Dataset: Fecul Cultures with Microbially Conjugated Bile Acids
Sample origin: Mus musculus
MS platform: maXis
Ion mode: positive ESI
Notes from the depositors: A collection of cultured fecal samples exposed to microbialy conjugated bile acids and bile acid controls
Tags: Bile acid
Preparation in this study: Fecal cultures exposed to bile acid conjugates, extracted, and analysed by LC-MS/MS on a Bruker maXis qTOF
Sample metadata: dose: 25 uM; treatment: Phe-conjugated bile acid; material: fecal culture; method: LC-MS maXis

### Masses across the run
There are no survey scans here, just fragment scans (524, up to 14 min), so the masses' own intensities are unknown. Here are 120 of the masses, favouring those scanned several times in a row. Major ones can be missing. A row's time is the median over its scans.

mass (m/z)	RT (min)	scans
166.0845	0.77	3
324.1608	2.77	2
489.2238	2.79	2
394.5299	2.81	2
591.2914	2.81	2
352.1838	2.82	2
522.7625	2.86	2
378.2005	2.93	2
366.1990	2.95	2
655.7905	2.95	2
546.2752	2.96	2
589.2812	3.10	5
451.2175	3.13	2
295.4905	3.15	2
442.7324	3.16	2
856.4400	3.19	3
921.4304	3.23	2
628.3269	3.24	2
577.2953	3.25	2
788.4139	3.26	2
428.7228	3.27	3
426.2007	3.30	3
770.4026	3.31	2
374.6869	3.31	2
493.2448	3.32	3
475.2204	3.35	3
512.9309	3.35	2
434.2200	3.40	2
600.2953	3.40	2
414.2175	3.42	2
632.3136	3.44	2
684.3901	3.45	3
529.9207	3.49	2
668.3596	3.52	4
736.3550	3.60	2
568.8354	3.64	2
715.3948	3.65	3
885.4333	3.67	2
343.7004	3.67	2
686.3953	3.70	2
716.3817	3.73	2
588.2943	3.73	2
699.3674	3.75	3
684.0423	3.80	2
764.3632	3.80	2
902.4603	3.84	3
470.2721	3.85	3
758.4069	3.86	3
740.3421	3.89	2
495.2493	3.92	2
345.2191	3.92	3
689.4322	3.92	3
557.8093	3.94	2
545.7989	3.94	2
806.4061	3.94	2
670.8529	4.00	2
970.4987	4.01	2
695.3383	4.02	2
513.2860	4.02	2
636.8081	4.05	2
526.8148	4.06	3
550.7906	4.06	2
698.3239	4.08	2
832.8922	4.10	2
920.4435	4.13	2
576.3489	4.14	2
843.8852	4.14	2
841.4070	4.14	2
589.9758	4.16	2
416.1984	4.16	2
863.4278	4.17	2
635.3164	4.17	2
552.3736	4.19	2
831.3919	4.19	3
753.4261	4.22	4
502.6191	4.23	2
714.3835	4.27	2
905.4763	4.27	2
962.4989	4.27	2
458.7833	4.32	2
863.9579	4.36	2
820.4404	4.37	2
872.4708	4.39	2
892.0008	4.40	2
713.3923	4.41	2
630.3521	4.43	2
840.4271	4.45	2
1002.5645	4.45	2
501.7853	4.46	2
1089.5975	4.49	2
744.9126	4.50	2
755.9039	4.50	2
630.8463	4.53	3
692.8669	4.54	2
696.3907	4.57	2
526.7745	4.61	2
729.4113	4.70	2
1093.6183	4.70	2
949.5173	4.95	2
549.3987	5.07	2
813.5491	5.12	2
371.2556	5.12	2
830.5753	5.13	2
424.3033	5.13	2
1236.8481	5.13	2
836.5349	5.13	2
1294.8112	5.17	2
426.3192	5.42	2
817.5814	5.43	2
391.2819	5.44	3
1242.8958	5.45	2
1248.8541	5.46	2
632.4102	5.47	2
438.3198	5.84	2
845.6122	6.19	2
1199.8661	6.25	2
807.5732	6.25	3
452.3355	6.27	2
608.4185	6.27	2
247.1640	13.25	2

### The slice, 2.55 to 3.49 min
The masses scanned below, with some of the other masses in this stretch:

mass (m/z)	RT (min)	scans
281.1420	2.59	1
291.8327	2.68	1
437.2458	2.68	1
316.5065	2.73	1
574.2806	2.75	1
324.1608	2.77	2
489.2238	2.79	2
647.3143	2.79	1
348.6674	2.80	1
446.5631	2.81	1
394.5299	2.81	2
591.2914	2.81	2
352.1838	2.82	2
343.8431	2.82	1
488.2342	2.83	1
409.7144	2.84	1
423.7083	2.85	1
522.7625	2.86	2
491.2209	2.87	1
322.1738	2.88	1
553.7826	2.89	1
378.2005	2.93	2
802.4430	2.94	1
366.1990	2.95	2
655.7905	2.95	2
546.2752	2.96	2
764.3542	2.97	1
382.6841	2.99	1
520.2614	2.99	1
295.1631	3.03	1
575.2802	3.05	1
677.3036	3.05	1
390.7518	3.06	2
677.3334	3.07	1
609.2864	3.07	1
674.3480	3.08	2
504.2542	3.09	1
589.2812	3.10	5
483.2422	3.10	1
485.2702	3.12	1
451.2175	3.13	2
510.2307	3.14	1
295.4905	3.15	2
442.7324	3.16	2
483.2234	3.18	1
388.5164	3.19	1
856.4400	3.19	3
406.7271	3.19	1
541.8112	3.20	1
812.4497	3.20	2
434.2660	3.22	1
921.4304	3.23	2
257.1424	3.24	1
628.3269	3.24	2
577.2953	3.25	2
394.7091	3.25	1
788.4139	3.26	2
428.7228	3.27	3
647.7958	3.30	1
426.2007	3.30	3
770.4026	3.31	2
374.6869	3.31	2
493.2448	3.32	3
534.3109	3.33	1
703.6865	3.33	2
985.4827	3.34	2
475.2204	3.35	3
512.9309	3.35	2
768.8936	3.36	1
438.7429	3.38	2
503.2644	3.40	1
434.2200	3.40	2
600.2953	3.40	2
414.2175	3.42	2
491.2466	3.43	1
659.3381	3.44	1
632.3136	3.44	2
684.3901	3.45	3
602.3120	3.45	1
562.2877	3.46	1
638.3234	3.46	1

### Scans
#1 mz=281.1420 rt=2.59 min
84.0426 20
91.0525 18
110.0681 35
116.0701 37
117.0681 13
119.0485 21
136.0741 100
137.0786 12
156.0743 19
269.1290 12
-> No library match. No formula scored well.

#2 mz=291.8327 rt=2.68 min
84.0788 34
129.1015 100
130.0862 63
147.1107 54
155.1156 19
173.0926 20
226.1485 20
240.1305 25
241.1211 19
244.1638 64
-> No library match. No formula scored well. Fragments with one fitting formula: 84.0788 C5H10N+.

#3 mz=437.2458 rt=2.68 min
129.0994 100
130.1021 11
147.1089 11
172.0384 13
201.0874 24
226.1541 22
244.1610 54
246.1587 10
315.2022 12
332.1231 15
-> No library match. No formula scored well.

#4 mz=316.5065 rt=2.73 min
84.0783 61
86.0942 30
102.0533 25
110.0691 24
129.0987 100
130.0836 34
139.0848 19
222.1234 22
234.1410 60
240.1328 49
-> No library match. No formula scored well. Fragments with one fitting formula: 102.0533 C4H8NO2+, 86.0942 C5H12N+, 84.0783 C5H10N+.

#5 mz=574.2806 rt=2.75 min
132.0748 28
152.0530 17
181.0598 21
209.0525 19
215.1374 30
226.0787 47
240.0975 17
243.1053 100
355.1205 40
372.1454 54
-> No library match. No formula scored well.

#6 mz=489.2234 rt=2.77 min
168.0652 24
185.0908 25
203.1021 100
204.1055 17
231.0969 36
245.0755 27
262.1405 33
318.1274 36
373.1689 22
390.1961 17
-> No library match. No formula scored well.

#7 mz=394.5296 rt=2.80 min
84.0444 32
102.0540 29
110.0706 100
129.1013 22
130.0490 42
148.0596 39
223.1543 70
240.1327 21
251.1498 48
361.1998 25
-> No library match. No formula scored well. Fragments with one fitting formula: 102.0540 C4H8NO2+, 84.0444 C4H6NO+.

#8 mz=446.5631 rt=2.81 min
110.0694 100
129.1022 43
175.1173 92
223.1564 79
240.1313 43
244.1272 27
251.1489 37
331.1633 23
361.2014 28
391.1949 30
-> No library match. No formula scored well. Fragments with one fitting formula: 129.1022 C6H13N2O+.

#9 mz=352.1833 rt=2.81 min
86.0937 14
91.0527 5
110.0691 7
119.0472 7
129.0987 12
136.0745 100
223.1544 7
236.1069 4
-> Tentative composition C17H26N3O5+. Confidence 0.52.
Candidates for C17H25N3O5 [M+H]+, with the chance of each: 0.20 Tyr-Leu-Gly, CC(C)CC(NC(=O)C(N)Cc1ccc(O)cc1)C(=O)NCC(=O)O; 0.07 Tyr-Gly-Ile, CCC(C)C(NC(=O)CNC(=O)C(N)Cc1ccc(O)cc1)C(=O)O; 0.05 Tyr-Ile-Gly, CCC(C)C(NC(=O)C(N)Cc1ccc(O)cc1)C(=O)NCC(=O)O; 0.03 Tyr-Gly-Leu, CC(C)CC(NC(=O)CNC(=O)C(N)Cc1ccc(O)cc1)C(=O)O; 0.65 none of these
Fragment ions: 91.0527 = C7H7+; 110.0691 = C5H8N3+; 119.0472 = C8H7O+; 136.0745 = C8H10NO+; 236.1069 = C16H14NO+

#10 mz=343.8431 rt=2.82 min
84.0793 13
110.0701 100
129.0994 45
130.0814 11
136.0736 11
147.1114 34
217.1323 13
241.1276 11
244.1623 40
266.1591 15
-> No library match. No formula scored well. Fragments with one fitting formula: 84.0793 C5H10N+.

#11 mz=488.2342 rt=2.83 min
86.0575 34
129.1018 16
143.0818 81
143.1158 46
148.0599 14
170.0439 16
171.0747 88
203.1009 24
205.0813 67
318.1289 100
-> Ion C20H34N5O9+, likely [M+H]+ of C20H33N5O9; structure open. Confidence 0.71.
Candidates for C20H33N5O9 [M+H]+, with the chance of each: 0.25 CC(C)CC(NC(=O)CN)C(=O)N1CC(O)CC1C(=O)NCC(=O)NC(CCC(=O)O)C(=O)O; 0.03 CCC(C)C(NC(=O)CN)C(=O)N1CC(O)CC1C(=O)NCC(=O)NC(CCC(=O)O)C(=O)O (in silico); 0.72 none of these
Fragment ions: 129.1018 = C6H13N2O+; 143.1158 = C7H15N2O+; 171.0747 = C7H11N2O3+; 203.1009 = C8H15N2O4+; 205.0813 = C7H13N2O5+

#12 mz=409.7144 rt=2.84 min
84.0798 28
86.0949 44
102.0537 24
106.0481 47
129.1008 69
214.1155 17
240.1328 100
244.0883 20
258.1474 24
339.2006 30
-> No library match. No formula scored well. Fragments with one fitting formula: 106.0481 C3H8NO3+, 102.0537 C4H8NO2+, 86.0949 C5H12N+, 84.0798 C5H10N+.

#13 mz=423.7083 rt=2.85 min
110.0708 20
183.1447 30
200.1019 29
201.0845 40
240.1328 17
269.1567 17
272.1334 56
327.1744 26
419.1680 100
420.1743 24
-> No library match. No formula scored well.

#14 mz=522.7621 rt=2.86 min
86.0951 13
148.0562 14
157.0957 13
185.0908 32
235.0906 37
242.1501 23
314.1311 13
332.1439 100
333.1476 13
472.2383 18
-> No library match. No formula scored well. Fragments with one fitting formula: 86.0951 C5H12N+.

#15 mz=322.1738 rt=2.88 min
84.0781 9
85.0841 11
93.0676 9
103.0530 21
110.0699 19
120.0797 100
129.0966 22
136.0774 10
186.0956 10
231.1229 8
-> Ion C16H24N3O4+, likely [M+H]+ of C16H23N3O4; structure open. This scan alone may not settle the call. Confidence 0.72.
Candidates for C16H23N3O4 [M+H]+, with the chance of each: 0.13 Val-Phe-Gly, CC(C)C(N)C(=O)NC(Cc1ccccc1)C(=O)NCC(=O)O; 0.08 Phe-Val-Gly, CC(C)C(NC(=O)C(N)Cc1ccccc1)C(=O)NCC(=O)O; 0.06 Val-Gly-Phe, CC(C)C(N)C(=O)NCC(=O)NC(Cc1ccccc1)C(=O)O; 0.05 Phe-Gly-Val, CC(C)C(NC(=O)CNC(=O)C(N)Cc1ccccc1)C(=O)O; 0.68 none of these
Fragment ions: 93.0676 = C7H9+; 103.0530 = C8H7+; 110.0699 = C5H8N3+; 120.0797 = C8H10N+

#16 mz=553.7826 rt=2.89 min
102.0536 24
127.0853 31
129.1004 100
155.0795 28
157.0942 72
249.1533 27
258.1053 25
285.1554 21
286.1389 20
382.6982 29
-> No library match. No formula scored well. Fragments with one fitting formula: 102.0536 C4H8NO2+.

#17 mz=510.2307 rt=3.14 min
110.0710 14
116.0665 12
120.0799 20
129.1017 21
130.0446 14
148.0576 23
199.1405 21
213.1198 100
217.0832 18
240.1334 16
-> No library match. No formula scored well. Fragments with one fitting formula: 120.0799 C8H10N+.

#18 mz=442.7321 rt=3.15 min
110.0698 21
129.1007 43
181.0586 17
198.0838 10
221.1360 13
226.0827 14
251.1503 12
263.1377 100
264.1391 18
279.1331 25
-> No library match. No formula scored well.

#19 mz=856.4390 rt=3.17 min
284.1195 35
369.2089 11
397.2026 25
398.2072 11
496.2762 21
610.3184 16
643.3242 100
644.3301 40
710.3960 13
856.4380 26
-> Ion C37H62N9O14+, likely [M+H]+ of C37H61N9O14; structure open. Confidence 0.80. Likely class: Carboxylic acids and derivatives.
Candidates for C37H61N9O14 [M+H]+, with the chance of each: 0.07 CCC(C)C(NC(=O)C(CCC(=O)O)NC(=O)CNC(=O)C1CCCN1C(=O)C(NC(=O)C(N)CC(N)=O)C(C)C)C(=O)NC(C(=O)NC(CCC(=O)O)C(=O)O)C(C)C (in silico); 0.04 CC(C)CC(NC(=O)C(CCC(=O)O)NC(=O)CNC(=O)C1CCCN1C(=O)C(NC(=O)C(N)CC(N)=O)C(C)C)C(=O)NC(C(=O)NC(CCC(=O)O)C(=O)O)C(C)C (in silico); 0.89 none of these

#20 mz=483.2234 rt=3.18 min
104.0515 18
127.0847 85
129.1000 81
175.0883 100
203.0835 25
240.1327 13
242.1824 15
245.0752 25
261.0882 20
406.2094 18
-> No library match. No formula scored well.

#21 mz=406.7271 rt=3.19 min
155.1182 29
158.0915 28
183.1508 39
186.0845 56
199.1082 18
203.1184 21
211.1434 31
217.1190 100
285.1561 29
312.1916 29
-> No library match. No formula scored well.

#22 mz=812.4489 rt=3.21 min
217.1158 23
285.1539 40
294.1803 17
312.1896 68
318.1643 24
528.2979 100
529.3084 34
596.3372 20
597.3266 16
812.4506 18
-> Ion C36H62N9O12+, likely [M+H]+ of C36H61N9O12; structure open. Confidence 0.77.

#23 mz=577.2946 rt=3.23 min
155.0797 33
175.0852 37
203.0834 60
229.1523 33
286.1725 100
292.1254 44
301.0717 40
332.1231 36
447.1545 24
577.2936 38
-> Ion C27H41N6O8+, likely [M+H]+ of C27H40N6O8; structure open. Confidence 0.87. Likely class: Polypeptides.
Candidates for C27H40N6O8 [M+H]+, with the chance of each: 0.08 CC(C)CC(NC(=O)C1CCCN1C(=O)CNC(=O)C(CCC(N)=O)NC(=O)C(N)Cc1ccc(O)cc1)C(=O)O (in silico); 0.03 CCC(C)C(NC(=O)C1CCCN1C(=O)CNC(=O)C(CCC(N)=O)NC(=O)C(N)Cc1ccc(O)cc1)C(=O)O (in silico); 0.89 none of these
Fragment ions: 155.0797 = C7H11N2O2+; 175.0852 = C10H11N2O+; 203.0834 = C16H11+; 286.1725 = C13H24N3O4+; 292.1254 = C14H18N3O4+; 332.1231 = C16H18N3O5+; 447.1545 = C19H23N6O7+; 577.2936 = C27H41N6O8+ (precursor)

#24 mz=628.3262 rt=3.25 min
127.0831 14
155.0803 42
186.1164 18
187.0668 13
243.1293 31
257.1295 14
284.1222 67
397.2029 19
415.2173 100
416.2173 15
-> Ion C27H46N7O10+, likely [M+H]+ of C27H45N7O10; structure open. This scan alone may not settle the call. Confidence 0.92.
Fragment ions: 155.0803 = C7H11N2O2+

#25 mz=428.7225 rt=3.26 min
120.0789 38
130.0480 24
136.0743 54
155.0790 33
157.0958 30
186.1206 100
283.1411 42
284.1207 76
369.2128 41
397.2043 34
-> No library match. No formula scored well.

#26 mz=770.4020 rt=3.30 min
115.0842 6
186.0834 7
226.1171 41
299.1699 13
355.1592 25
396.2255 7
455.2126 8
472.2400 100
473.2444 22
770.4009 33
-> Tentative composition C33H56N9O12+. Confidence 0.65.
Fragment ions: 226.1171 = C10H16N3O3+; 770.4009 = C33H56N9O12+ (precursor)

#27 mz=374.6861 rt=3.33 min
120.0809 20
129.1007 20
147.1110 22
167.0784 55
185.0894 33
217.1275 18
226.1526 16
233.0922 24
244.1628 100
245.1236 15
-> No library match. No formula scored well.

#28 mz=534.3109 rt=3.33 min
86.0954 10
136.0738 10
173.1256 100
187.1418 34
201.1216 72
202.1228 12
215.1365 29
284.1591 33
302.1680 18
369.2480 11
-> Tentative composition C23H44N5O9+. Confidence 0.70.
Fragment ions: 86.0954 = C5H12N+; 136.0738 = C8H10NO+; 173.1256 = C8H17N2O2+; 187.1418 = C9H19N2O2+; 201.1216 = C9H17N2O3+; 215.1365 = C10H19N2O3+; 302.1680 = C13H24N3O5+

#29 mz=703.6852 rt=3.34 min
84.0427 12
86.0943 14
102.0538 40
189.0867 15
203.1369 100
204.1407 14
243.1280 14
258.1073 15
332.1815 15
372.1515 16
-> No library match. No formula scored well. Fragments with one fitting formula: 102.0538 C4H8NO2+, 86.0943 C5H12N+.

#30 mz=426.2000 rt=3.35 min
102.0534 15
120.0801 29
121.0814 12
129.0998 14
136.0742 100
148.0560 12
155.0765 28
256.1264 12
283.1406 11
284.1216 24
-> Tentatively Phe-Tyr-Pro, NC(Cc1ccccc1)C(=O)NC(Cc1ccc(O)cc1)C(=O)N1CCCC1C(=O)O or a related isomer (C23H27N3O5, [M+H]+). Confidence 0.57. Likely class: Carboxylic acids and derivatives.
Fragment ions: 102.0534 = C4H8NO2+; 120.0801 = C8H10N+; 129.0998 = C6H13N2O+; 136.0742 = C8H10NO+; 256.1264 = C11H18N3O4+; 283.1406 = C17H19N2O2+; 284.1216 = C12H18N3O5+

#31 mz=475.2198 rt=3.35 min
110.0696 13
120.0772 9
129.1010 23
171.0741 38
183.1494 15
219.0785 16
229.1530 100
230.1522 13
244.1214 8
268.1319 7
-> Ion C20H35N4O7S+, likely [M+H]+ of C20H34N4O7S; structure open. This scan alone may not settle the call. Confidence 0.93.
Candidates for C20H34N4O7S [M+H]+, with the chance of each: 0.08 CCC(C)C(NC(=O)C1CCCN1C(=O)C(CCSC)NC(=O)C(N)CC(=O)O)C(=O)O (in silico); 0.03 CSCCC(NC(=O)C(N)CC(=O)O)C(=O)N1CCCC1C(=O)NC(CC(C)C)C(=O)O (in silico); 0.89 none of these
Fragment ions: 110.0696 = C5H8N3+; 129.1010 = C6H13N2O+; 171.0741 = C7H11N2O3+; 230.1522 = C15H20NO+

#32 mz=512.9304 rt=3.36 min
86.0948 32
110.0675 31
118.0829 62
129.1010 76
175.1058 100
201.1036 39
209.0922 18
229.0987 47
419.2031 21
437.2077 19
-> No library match. No formula scored well. Fragments with one fitting formula: 86.0948 C5H12N+.

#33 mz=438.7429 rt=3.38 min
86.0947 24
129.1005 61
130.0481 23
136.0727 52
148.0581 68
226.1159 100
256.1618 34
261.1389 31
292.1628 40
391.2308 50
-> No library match. No formula scored well. Fragments with one fitting formula: 86.0947 C5H12N+.

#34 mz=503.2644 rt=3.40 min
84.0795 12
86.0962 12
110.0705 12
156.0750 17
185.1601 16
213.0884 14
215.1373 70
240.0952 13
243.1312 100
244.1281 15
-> Tentative composition C22H39N4O9+. This spectrum alone may not be enough to confirm it. Confidence 0.68.
Fragment ions: 84.0795 = C5H10N+; 86.0962 = C5H12N+; 110.0705 = C5H8N3+; 156.0750 = C6H10N3O2+; 213.0884 = C14H13O2+; 215.1373 = C10H19N2O3+; 240.0952 = C10H14N3O4+; 243.1312 = C11H19N2O4+

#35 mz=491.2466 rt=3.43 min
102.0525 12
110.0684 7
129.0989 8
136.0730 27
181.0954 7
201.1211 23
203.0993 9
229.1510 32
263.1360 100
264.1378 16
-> Ion C24H35N4O7+, likely [M+H]+ of C24H34N4O7; structure open. Confidence 0.83.
Candidates for C24H34N4O7 [M+H]+, with the chance of each: 0.11 CC(C)C(NC(=O)C(N)CCC(=O)O)C(=O)N1CCCC1C(=O)NC(Cc1ccccc1)C(=O)O (in silico); 0.10 CCC(C)C(NC(=O)C(N)CC(=O)O)C(=O)N1CCCC1C(=O)NC(Cc1ccccc1)C(=O)O; 0.79 none of these
Fragment ions: 110.0684 = C5H8N3+; 181.0954 = C9H13N2O2+; 201.1211 = C9H17N2O3+; 203.0993 = C8H15N2O4+; 263.1360 = C14H19N2O3+

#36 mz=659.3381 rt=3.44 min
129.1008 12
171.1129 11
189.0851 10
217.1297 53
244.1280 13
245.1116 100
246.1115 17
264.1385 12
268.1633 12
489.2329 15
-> [M+H]+ of C32H46N6O9; probably CC(NC(=O)C(N)C(C)C)C(=O)N1CCCC1C(=O)NC(Cc1ccccc1)C(=O)N1CCCC1C(=O)NC(CCC(=O)O)C(=O)O or a near isomer. Confidence 0.72. Likely class: Carboxylic acids and derivatives. This scan alone may not settle the call.
Fragment ions: 129.1008 = C6H13N2O+; 171.1129 = C8H15N2O2+; 246.1115 = C14H16NO3+; 264.1385 = C11H22NO6+; 268.1633 = C13H22N3O3+

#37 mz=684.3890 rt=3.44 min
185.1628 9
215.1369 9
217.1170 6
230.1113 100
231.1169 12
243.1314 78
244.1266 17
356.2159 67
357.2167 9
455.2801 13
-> Ion C31H54N7O10+, likely [M+H]+ of C31H53N7O10; structure open. Confidence 0.89. Likely class: Carboxylic acids and derivatives.
Fragment ions: 185.1628 = C10H21N2O+; 215.1369 = C10H19N2O3+

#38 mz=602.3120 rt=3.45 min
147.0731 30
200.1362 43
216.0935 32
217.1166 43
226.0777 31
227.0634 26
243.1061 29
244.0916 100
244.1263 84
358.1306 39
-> Ion C25H44N7O10+, likely [M+H]+ of C25H43N7O10; structure open. Confidence 0.72.
Candidates for C25H43N7O10 [M+H]+, with the chance of each: 0.12 CC(C)CC(NC(=O)C(CC(C)C)NC(=O)C(CC(N)=O)NC(=O)C(CCC(=O)O)NC(=O)C(N)CC(N)=O)C(=O)O; 0.88 none of these
Fragment ions: 200.1362 = C9H18N3O2+

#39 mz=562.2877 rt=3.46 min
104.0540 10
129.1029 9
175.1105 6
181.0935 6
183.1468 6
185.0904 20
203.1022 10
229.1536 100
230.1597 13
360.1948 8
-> Ion C24H44N5O8S+, likely [M+H]+ of C24H43N5O8S; structure open. Confidence 0.86.
Fragment ions: 175.1105 = C12H15O+; 183.1468 = C10H19N2O+; 185.0904 = C8H13N2O3+; 203.1022 = C8H15N2O4+

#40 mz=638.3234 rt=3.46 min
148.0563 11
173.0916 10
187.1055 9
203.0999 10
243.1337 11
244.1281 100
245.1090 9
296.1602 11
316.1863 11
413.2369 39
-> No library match. No formula scored well.

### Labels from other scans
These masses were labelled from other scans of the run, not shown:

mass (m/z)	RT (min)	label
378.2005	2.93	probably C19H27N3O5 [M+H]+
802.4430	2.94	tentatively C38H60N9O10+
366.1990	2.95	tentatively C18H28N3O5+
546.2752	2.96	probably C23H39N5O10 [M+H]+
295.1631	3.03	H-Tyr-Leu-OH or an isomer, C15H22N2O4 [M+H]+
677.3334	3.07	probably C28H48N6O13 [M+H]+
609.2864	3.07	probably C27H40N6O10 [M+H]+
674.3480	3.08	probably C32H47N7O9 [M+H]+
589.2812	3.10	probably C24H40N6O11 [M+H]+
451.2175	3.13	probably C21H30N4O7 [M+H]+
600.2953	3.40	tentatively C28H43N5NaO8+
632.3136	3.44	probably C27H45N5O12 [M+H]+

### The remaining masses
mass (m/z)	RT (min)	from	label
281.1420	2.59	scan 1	not assigned
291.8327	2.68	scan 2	not assigned
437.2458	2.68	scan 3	not assigned
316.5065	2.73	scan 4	not assigned
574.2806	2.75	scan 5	not assigned
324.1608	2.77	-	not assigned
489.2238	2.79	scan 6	not assigned
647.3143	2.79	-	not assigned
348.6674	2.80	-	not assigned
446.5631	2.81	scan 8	not assigned
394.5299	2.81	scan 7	not assigned
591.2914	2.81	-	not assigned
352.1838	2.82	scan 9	tentatively C17H26N3O5+
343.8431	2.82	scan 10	not assigned
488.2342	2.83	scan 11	probably C20H33N5O9 [M+H]+
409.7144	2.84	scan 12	not assigned
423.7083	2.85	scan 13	not assigned
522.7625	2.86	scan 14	not assigned
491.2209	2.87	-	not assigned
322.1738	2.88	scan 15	probably C16H23N3O4 [M+H]+
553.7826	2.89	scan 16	not assigned
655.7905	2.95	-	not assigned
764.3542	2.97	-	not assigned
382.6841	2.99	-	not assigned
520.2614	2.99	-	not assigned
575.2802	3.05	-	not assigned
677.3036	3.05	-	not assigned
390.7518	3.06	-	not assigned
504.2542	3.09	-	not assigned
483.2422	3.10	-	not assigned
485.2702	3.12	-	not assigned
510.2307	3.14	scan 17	not assigned
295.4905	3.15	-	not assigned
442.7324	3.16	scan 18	not assigned
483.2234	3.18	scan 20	not assigned
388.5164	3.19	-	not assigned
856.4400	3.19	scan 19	probably C37H61N9O14 [M+H]+
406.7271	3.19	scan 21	not assigned
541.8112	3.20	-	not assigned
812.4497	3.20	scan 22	probably C36H61N9O12 [M+H]+
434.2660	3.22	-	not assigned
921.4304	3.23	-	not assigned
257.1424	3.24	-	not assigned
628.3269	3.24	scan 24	probably C27H45N7O10 [M+H]+
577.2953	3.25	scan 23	probably C27H40N6O8 [M+H]+
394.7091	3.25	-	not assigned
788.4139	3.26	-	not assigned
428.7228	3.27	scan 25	not assigned
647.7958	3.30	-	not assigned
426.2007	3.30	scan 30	tentatively Phe-Tyr-Pro or an isomer, C23H27N3O5 [M+H]+
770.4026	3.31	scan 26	tentatively C33H56N9O12+
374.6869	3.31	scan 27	not assigned
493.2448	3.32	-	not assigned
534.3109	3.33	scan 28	tentatively C23H44N5O9+
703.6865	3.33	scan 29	not assigned
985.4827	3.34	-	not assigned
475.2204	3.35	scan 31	probably C20H34N4O7S [M+H]+
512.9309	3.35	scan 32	not assigned
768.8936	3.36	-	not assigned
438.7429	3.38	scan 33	not assigned
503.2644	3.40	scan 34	tentatively C22H39N4O9+
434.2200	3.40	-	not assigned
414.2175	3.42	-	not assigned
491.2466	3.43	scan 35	probably C24H34N4O7 [M+H]+
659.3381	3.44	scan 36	likely CC(NC(=O)C(N)C(C)C)C(=O)N1CCCC1C(=O)NC(Cc1ccccc1)C(=O)N1CCCC1C(=O)NC(CCC(=O)O)C(=O)O or an isomer, C32H46N6O9 [M+H]+
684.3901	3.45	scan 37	probably C31H53N7O10 [M+H]+
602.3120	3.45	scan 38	probably C25H43N7O10 [M+H]+
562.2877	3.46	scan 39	probably C24H43N5O8S [M+H]+
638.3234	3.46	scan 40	not assigned